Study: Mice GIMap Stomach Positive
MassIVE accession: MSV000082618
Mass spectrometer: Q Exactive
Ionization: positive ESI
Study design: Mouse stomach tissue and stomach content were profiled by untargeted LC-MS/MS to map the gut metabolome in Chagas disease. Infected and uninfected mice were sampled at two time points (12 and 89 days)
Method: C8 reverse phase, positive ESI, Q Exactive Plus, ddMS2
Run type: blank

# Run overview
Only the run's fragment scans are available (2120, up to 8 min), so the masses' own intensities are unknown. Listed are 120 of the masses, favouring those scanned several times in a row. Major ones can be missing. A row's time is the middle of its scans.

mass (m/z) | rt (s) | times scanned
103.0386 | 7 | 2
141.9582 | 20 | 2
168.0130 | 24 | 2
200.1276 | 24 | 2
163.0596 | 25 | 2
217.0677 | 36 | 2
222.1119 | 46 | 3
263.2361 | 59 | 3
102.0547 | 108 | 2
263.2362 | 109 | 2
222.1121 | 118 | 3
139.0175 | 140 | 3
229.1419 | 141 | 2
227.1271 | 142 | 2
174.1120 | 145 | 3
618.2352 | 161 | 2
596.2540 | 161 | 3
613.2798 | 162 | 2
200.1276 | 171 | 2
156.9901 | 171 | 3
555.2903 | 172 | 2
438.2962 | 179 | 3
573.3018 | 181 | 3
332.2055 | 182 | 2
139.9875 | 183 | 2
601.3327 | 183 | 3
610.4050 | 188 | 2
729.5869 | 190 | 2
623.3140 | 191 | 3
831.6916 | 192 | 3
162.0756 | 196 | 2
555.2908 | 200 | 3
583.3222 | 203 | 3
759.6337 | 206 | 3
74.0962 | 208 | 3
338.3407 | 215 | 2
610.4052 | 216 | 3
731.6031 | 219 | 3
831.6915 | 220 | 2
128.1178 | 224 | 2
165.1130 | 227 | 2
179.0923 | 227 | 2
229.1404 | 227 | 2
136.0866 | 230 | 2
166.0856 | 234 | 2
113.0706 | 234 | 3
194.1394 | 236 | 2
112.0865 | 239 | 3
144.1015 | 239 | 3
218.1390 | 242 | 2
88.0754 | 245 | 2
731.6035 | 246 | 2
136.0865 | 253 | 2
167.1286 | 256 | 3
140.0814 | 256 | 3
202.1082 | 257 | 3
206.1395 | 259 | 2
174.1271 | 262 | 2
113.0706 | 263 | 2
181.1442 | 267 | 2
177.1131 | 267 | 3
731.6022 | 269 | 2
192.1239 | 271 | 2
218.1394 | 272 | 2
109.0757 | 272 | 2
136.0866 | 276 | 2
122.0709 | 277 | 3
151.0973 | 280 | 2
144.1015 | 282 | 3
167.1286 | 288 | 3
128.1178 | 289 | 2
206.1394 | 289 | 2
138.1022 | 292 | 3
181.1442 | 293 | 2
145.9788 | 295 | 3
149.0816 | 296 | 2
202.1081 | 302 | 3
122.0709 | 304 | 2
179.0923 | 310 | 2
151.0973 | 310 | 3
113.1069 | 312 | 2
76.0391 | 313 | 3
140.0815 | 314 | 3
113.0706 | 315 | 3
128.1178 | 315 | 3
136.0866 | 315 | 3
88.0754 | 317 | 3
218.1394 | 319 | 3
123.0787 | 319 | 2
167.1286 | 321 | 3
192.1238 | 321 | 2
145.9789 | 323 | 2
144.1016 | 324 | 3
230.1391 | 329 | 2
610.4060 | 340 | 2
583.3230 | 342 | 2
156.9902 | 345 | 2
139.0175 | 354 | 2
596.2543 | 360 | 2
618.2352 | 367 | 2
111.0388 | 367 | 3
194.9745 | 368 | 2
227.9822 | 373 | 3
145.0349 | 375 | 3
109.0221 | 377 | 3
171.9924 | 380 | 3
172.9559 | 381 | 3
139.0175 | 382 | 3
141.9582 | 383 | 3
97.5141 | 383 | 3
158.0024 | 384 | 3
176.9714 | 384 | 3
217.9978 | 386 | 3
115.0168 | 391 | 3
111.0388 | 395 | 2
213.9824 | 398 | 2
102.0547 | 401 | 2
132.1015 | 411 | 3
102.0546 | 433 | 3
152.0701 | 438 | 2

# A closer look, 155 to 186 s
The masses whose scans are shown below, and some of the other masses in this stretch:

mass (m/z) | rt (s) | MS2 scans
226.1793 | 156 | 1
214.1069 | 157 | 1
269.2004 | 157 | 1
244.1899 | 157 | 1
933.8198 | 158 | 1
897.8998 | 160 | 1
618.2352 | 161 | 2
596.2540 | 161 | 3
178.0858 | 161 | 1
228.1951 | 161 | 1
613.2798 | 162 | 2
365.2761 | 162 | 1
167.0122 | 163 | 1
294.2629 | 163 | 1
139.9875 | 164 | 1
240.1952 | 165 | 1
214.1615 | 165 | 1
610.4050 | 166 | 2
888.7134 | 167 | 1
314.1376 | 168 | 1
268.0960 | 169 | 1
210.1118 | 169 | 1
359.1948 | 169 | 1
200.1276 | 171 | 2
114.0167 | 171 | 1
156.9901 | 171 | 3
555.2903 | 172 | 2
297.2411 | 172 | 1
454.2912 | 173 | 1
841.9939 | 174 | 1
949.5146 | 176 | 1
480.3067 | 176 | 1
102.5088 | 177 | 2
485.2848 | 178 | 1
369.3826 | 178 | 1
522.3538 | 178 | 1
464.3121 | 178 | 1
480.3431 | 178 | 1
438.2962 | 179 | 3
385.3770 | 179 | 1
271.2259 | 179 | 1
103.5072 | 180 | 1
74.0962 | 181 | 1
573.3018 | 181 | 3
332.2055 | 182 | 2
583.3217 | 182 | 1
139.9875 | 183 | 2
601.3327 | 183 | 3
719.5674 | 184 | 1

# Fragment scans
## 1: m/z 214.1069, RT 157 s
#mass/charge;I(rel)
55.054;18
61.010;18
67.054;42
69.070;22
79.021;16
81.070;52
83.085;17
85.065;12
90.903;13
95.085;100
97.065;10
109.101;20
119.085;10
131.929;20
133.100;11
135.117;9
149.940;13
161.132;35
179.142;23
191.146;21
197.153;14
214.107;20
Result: Composition C10H16NO4+; not identified further. Confidence 0.93.
Annotated peaks: 55.054 C4H7+; 67.054 C5H7+; 69.070 C5H9+; 81.070 C6H9+; 83.085 C6H11+; 85.065 C5H9O+; 95.085 C7H11+; 97.065 C6H9O+; 109.101 C8H13+; 119.085 C9H11+ (CH5NO4 lost); 214.107 precursor

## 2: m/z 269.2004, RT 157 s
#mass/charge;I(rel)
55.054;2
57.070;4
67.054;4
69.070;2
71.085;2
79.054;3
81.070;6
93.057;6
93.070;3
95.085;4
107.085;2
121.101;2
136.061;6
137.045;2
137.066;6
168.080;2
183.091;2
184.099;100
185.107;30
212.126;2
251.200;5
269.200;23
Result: [M+H]+ of C18H24N2: 6PPD, CC(C)CC(C)Nc1ccc(Nc2ccccc2)cc1, or an isomer much like it. Confidence 0.97. Likely class: Organonitrogen compounds.
Annotated peaks: 81.070 C6H9+; 184.099 C12H12N2+•; 185.107 C12H13N2+ (C6H12 lost); 269.200 precursor
Possible structures for C18H24N2 [M+H]+ (probability): 6PPD, CC(C)CC(C)Nc1ccc(Nc2ccccc2)cc1, p=48%; none of these, p=52%

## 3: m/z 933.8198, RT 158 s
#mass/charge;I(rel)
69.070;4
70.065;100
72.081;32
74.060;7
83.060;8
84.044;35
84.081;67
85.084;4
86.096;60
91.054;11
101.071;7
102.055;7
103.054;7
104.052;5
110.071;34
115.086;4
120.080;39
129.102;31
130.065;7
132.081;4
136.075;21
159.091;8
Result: By mass alone: 159.091 C10H11N2+, 136.075 C8H10NO+, 130.065 C9H8N+, 129.102 C6H13N2O+, 120.080 C8H10N+, 110.071 C5H8N3+, 103.054 C8H7+, 102.055 C4H8NO2+, 101.071 C4H9N2O+, 91.054 C7H7+, 86.096 C5H12N+, 84.081 C5H10N+, 84.044 C4H6NO+, 83.060 C4H7N2+, 74.060 C3H8NO+, 72.081 C4H10N+, 70.065 C4H8N+. Commonly read as 136.075 (tyrosine immonium), 120.080 (phenylalanine immonium), 110.071 (histidine immonium), though other structures fit. No confident formula. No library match.

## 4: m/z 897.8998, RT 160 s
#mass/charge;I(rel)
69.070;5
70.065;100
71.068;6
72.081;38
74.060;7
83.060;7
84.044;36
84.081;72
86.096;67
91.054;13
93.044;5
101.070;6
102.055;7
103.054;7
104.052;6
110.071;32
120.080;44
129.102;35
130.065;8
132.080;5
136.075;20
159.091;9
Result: By mass alone: 159.091 C10H11N2+, 136.075 C8H10NO+, 130.065 C9H8N+, 129.102 C6H13N2O+, 120.080 C8H10N+, 110.071 C5H8N3+, 103.054 C8H7+, 102.055 C4H8NO2+, 101.070 C4H9N2O+, 91.054 C7H7+, 86.096 C5H12N+, 84.081 C5H10N+, 84.044 C4H6NO+, 83.060 C4H7N2+, 74.060 C3H8NO+, 72.081 C4H10N+, 70.065 C4H8N+. Commonly read as 136.075 (tyrosine immonium), 120.080 (phenylalanine immonium), 110.071 (histidine immonium), though other structures fit. No confident formula. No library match.

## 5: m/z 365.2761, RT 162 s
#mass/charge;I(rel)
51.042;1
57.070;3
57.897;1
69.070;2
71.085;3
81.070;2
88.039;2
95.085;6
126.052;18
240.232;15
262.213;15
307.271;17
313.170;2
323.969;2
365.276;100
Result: [M+Na]+ of C19H38N2O3: Lauramidopropyl betaine, CCCCCCCCCCCC(=O)NCCC[N+](C)(C)CC(=O)[O-], or an isomer much like it. Confidence 0.91.
Annotated peaks: 57.070 C4H9+; 69.070 C5H9+; 71.085 C5H11+; 81.070 C6H9+; 88.039 C3H6NO2+; 95.085 C7H11+; 126.052 C4H9NNaO2+; 240.232 C15H30NO+; 262.213 C15H29NNaO+; 307.271 C17H36N2NaO+ (C2H2O2 lost); 365.276 precursor

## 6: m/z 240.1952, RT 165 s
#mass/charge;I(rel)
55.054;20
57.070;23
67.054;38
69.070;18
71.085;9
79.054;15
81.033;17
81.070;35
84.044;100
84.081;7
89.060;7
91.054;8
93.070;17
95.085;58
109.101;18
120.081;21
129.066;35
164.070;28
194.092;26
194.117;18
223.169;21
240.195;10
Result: Composition C14H26NO2+; not identified further. Confidence 1.00.
Annotated peaks: 55.054 C4H7+; 57.070 C4H9+; 67.054 C5H7+; 69.070 C5H9+; 71.085 C5H11+; 79.054 C6H7+; 81.033 C5H5O+; 81.070 C6H9+; 91.054 C7H7+; 93.070 C7H9+; 95.085 C7H11+; 109.101 C8H13+; 223.169 C14H23O2+ (NH3 lost); 240.195 precursor

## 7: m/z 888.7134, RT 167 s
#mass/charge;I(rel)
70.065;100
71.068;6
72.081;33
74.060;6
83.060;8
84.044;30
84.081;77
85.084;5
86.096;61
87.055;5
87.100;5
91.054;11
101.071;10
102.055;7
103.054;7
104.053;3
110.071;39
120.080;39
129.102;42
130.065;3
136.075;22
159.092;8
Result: By mass alone: 159.092 C10H11N2+, 136.075 C8H10NO+, 129.102 C6H13N2O+, 120.080 C8H10N+, 110.071 C5H8N3+, 103.054 C8H7+, 102.055 C4H8NO2+, 101.071 C4H9N2O+, 91.054 C7H7+, 87.055 C3H7N2O+, 86.096 C5H12N+, 84.081 C5H10N+, 84.044 C4H6NO+, 83.060 C4H7N2+, 74.060 C3H8NO+, 72.081 C4H10N+, 70.065 C4H8N+. Commonly read as 136.075 (tyrosine immonium), 120.080 (phenylalanine immonium), 110.071 (histidine immonium), though other structures fit. No confident formula. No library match.

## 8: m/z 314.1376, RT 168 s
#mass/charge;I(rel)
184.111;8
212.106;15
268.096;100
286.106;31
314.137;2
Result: Coumarin 314, CCOC(=O)c1cc2cc3c4c(c2oc1=O)CCCN4CCC3; C18H19NO4, [M+H]+. No standard was run. Confidence 0.90. Likely class: Coumarins and derivatives.
Annotated peaks: 184.111 C13H14N+; 212.106 C14H14NO+; 268.096 C16H14NO3+ (C2H6O lost); 286.106 C16H16NO4+ (C2H4 lost); 314.137 precursor
Possible structures for C18H19NO4 [M+H]+ (probability): Coumarin 314, CCOC(=O)c1cc2cc3c4c(c2oc1=O)CCCN4CCC3, p=90%; none of these, p=10%

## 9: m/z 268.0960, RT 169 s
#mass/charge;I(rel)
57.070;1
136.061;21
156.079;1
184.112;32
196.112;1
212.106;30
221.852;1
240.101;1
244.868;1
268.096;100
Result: Composition C16H14NO3+; not identified further. Possibly formed in the source. Confidence 0.97.
Annotated peaks: 184.112 C13H14N+ (C3O3 lost); 212.106 C14H14NO+ (C2O2 lost); 240.101 C15H14NO2+ (CO lost); 268.096 precursor

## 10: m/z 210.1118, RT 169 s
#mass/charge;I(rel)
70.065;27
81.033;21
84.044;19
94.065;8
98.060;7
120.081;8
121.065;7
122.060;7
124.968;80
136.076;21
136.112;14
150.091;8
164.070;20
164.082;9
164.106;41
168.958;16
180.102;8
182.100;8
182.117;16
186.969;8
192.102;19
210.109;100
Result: Mass differences fit H2O to 192.102, CO to 182.117, CH2O2 to 164.106, C2H6O to 164.070. By mass alone: 164.106 C10H14NO+, 150.091 C9H12NO+, 136.112 C9H14N+, 136.076 C8H10NO+, 122.060 C7H8NO+, 121.065 C8H9O+, 120.081 C8H10N+, 98.060 C5H8NO+, 94.065 C6H8N+, 84.044 C4H6NO+, 81.033 C5H5O+, 70.065 C4H8N+. Commonly read as 136.076 (tyrosine immonium), 84.044 (glutamate or glutamine fragment), 70.065 (proline immonium), though other structures fit. No confident formula. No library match.

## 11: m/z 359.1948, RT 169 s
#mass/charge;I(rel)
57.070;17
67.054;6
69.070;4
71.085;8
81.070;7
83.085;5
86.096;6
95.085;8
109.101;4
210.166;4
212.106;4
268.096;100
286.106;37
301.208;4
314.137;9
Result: Composition C20H27N2O4+; not identified further. Much of the strong signal is not assigned to this ion.

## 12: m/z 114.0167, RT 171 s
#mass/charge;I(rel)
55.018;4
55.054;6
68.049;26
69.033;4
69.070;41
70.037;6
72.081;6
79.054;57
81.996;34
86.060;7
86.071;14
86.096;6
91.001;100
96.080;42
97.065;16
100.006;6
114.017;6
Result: No confident formula. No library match.

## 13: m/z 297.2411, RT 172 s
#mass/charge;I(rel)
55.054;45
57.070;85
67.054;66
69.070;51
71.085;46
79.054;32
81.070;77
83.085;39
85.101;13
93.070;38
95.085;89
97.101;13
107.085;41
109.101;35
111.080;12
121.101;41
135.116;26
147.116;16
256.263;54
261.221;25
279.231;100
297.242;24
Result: Composition C18H33O3+; not identified further. Confidence 1.00.
Annotated peaks: 55.054 C4H7+; 57.070 C4H9+; 67.054 C5H7+; 69.070 C5H9+; 71.085 C5H11+; 79.054 C6H7+; 81.070 C6H9+; 83.085 C6H11+; 85.101 C6H13+; 93.070 C7H9+; 95.085 C7H11+; 97.101 C7H13+; 107.085 C8H11+; 109.101 C8H13+; 111.080 C7H11O+; 121.101 C9H13+; 135.116 C10H15+; 147.116 C11H15+; 261.221 C18H29O+ (2 H2O lost); 279.231 C18H31O2+ (H2O lost); 297.242 precursor

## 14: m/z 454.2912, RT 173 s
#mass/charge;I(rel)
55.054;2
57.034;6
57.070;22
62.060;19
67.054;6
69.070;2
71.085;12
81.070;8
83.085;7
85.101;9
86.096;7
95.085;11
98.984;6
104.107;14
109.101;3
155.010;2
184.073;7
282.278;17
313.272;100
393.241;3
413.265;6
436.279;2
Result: Composition C21H45NO7P+; not identified further. Confidence 1.00. Likely class: Glycerophospholipids.
Annotated peaks: 57.034 C3H5O+; 57.070 C4H9+; 62.060 C2H8NO+; 67.054 C5H7+; 71.085 C5H11+; 81.070 C6H9+; 83.085 C6H11+; 85.101 C6H13+; 86.096 C5H12N+; 95.085 C7H11+; 98.984 H4O4P+; 104.107 C5H14NO+; 184.073 C5H15NO4P+; 282.278 C18H36NO+; 313.272 C19H37O3+; 413.265 C19H42O7P+ (C2H3N lost)

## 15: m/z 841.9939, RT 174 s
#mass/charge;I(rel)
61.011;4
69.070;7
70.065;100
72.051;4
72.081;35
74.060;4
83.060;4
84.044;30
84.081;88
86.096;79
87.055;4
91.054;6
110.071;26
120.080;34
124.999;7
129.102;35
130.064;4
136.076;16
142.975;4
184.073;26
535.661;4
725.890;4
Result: By mass alone: 136.076 C8H10NO+, 129.102 C6H13N2O+, 120.080 C8H10N+, 110.071 C5H8N3+, 91.054 C7H7+, 86.096 C5H12N+, 84.081 C5H10N+, 84.044 C4H6NO+, 72.081 C4H10N+, 70.065 C4H8N+, 69.070 C5H9+. Commonly read as 136.076 (tyrosine immonium), 120.080 (phenylalanine immonium), 110.071 (histidine immonium), though other structures fit. No confident formula. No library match.

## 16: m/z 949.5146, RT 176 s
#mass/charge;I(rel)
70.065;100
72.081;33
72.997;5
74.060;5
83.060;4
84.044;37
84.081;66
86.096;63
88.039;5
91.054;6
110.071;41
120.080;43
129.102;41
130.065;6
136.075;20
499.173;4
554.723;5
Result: By mass alone: 136.075 C8H10NO+, 130.065 C9H8N+, 129.102 C6H13N2O+, 120.080 C8H10N+, 110.071 C5H8N3+, 91.054 C7H7+, 86.096 C5H12N+, 84.081 C5H10N+, 84.044 C4H6NO+, 72.081 C4H10N+, 70.065 C4H8N+. Commonly read as 136.075 (tyrosine immonium), 120.080 (phenylalanine immonium), 110.071 (histidine immonium), though other structures fit. No confident formula. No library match.

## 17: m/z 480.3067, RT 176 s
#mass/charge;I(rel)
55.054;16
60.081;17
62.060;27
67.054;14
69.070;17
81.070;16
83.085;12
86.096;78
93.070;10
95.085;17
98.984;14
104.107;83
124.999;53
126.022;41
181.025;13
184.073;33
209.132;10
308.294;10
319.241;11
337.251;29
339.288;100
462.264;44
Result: Composition C23H47NO7P+; not identified further. Confidence 1.00. Likely class: Glycerophospholipids.
Annotated peaks: 55.054 C4H7+; 60.081 C3H10N+; 62.060 C2H8NO+; 67.054 C5H7+; 69.070 C5H9+; 81.070 C6H9+; 83.085 C6H11+; 86.096 C5H12N+; 93.070 C7H9+; 95.085 C7H11+; 98.984 H4O4P+; 104.107 C5H14NO+; 124.999 C2H6O4P+; 181.025 C5H10O5P+; 184.073 C5H15NO4P+; 209.132 C16H17+; 308.294 C20H38NO+; 339.288 C21H39O3+

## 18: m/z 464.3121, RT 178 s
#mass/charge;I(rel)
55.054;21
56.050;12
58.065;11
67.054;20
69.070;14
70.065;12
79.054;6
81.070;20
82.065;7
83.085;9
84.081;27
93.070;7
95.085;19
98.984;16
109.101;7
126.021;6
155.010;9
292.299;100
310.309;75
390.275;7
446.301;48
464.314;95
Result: C23H47NO6P+; most likely C23H46NO6P as [M+H]+. No structure assigned. Confidence 0.96. Likely class: Glycerophospholipids.
Annotated peaks: 55.054 C4H7+; 56.050 C3H6N+; 58.065 C3H8N+; 67.054 C5H7+; 69.070 C5H9+; 70.065 C4H8N+; 79.054 C6H7+; 81.070 C6H9+; 82.065 C5H8N+; 83.085 C6H11+; 84.081 C5H10N+; 93.070 C7H9+; 95.085 C7H11+; 98.984 H4O4P+; 109.101 C8H13+; 155.010 C3H8O5P+; 292.299 C20H38N+; 310.309 C20H40NO+; 390.275 C20H41NO4P+ (C3H6O2 lost); 446.301 C23H45NO5P+ (H2O lost); 464.314 precursor
Possible structures for C23H46NO6P [M+H]+ (probability): CCCCCC=CCC=CCCCCCCCCNCCOP(=O)(O)OCC(O)CO (in silico), p=13%; none of these, p=87%

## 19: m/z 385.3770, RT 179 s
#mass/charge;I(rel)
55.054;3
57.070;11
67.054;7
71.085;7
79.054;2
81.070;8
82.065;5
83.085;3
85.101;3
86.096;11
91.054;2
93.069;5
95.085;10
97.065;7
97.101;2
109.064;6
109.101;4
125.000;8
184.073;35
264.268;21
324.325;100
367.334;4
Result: By mass alone: 109.064 C7H9O+, 97.065 C6H9O+, 95.085 C7H11+, 86.096 C5H12N+, 81.070 C6H9+, 71.085 C5H11+, 67.054 C5H7+, 57.070 C4H9+. No confident formula. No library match.

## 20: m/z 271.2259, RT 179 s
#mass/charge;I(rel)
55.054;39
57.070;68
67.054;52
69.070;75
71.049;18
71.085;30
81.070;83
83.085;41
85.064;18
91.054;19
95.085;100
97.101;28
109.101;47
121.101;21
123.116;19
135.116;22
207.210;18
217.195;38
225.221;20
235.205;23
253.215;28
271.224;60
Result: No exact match. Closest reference: FA 16:1 ([M+H]+ 255.2319), shifted by +15.9949 (+O). So [M+H]+ of C16H30O3. Reads as an extra oxygen (hydroxylated or oxidized form). The link is tentative.
Annotated peaks: 55.054 C4H7+; 57.070 C4H9+; 67.054 C5H7+; 69.070 C5H9+; 71.049 C4H7O+; 71.085 C5H11+; 81.070 C6H9+; 83.085 C6H11+; 85.064 C5H9O+; 91.054 C7H7+; 95.085 C7H11+; 97.101 C7H13+; 109.101 C8H13+; 121.101 C9H13+; 123.116 C9H15+; 135.116 C10H15+; 253.215 C16H29O2+ (H2O lost); 271.224 precursor

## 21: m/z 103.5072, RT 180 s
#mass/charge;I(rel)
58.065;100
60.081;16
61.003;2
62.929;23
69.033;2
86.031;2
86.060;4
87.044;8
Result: No confident formula. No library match.

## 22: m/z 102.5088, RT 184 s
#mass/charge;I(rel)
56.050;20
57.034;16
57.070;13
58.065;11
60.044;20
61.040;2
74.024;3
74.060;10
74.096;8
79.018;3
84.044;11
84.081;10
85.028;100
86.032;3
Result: No confident formula. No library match.

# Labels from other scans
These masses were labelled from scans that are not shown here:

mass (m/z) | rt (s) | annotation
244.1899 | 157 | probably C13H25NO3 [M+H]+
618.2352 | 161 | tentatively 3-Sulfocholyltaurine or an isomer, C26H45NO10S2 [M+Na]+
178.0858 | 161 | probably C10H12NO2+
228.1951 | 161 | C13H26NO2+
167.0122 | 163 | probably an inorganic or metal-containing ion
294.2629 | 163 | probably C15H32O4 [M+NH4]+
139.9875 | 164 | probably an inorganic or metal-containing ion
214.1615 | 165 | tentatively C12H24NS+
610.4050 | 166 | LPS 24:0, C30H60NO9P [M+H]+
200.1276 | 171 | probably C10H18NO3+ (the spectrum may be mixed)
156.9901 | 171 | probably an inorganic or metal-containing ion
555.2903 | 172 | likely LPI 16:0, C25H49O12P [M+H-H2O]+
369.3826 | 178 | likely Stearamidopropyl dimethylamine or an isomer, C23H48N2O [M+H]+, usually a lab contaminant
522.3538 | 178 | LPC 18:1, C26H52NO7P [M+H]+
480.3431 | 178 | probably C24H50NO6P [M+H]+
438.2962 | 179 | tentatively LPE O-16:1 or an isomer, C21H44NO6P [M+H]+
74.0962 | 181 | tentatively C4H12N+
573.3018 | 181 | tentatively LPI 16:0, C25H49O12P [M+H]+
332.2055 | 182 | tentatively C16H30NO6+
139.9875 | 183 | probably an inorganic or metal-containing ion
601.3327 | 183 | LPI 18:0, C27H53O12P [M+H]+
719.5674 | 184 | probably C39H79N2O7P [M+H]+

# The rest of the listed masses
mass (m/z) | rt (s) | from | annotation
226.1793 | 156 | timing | probably [M+H-H2O]+ of the molecule that gives 244.1899 (C13H25NO3)
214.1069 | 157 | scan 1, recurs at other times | C10H16NO4+ (perhaps background, or a peak's tail)
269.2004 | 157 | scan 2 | 6PPD or an isomer, C18H24N2 [M+H]+, usually a lab contaminant
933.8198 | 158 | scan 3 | unlabelled
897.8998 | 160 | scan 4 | unlabelled
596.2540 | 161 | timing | probably [M+H]+ of the molecule that gives 618.2352 (tentatively 3-Sulfocholyltaurine or an isomer)
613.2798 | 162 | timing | probably [M+NH4]+ of the molecule that gives 618.2352 (tentatively 3-Sulfocholyltaurine or an isomer)
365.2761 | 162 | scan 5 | Lauramidopropyl betaine or an isomer, C19H38N2O3 [M+Na]+, usually a lab contaminant
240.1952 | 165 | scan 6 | C14H26NO2+
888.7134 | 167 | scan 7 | unlabelled
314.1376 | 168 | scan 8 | Coumarin 314, C18H19NO4 [M+H]+, usually a lab contaminant
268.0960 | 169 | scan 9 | C16H14NO3+
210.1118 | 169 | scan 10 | unlabelled
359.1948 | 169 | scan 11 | probably C20H27N2O4+ (the spectrum may be mixed)
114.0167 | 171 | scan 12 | unlabelled
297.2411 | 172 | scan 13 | C18H33O3+
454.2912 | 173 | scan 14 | C21H45NO7P+
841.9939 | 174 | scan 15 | unlabelled
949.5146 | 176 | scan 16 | unlabelled
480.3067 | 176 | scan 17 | C23H47NO7P+
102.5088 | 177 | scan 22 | unlabelled
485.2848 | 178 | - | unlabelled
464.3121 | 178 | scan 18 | probably C23H46NO6P [M+H]+
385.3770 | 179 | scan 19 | unlabelled
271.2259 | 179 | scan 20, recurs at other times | probably C16H30O3 [M+H]+ (perhaps background, or a peak's tail)
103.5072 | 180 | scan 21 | unlabelled
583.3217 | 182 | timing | probably [M+H-H2O]+ of the molecule that gives 601.3327 (LPI 18:0)

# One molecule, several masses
- At 157 s, 2 masses probably come from one molecule, C13H25NO3: 244.1899 [M+H]+ and 226.1793 [M+H-H2O]+.
- At 161 s, 3 masses probably come from one molecule, tentatively 3-Sulfocholyltaurine or an isomer (C26H45NO10S2): 618.2352 [M+Na]+, 596.2540 [M+H]+ and 613.2798 [M+NH4]+.
- At 183 s, 2 masses probably come from one molecule, LPI 18:0 (C27H53O12P): 601.3327 [M+H]+ and 583.3217 [M+H-H2O]+.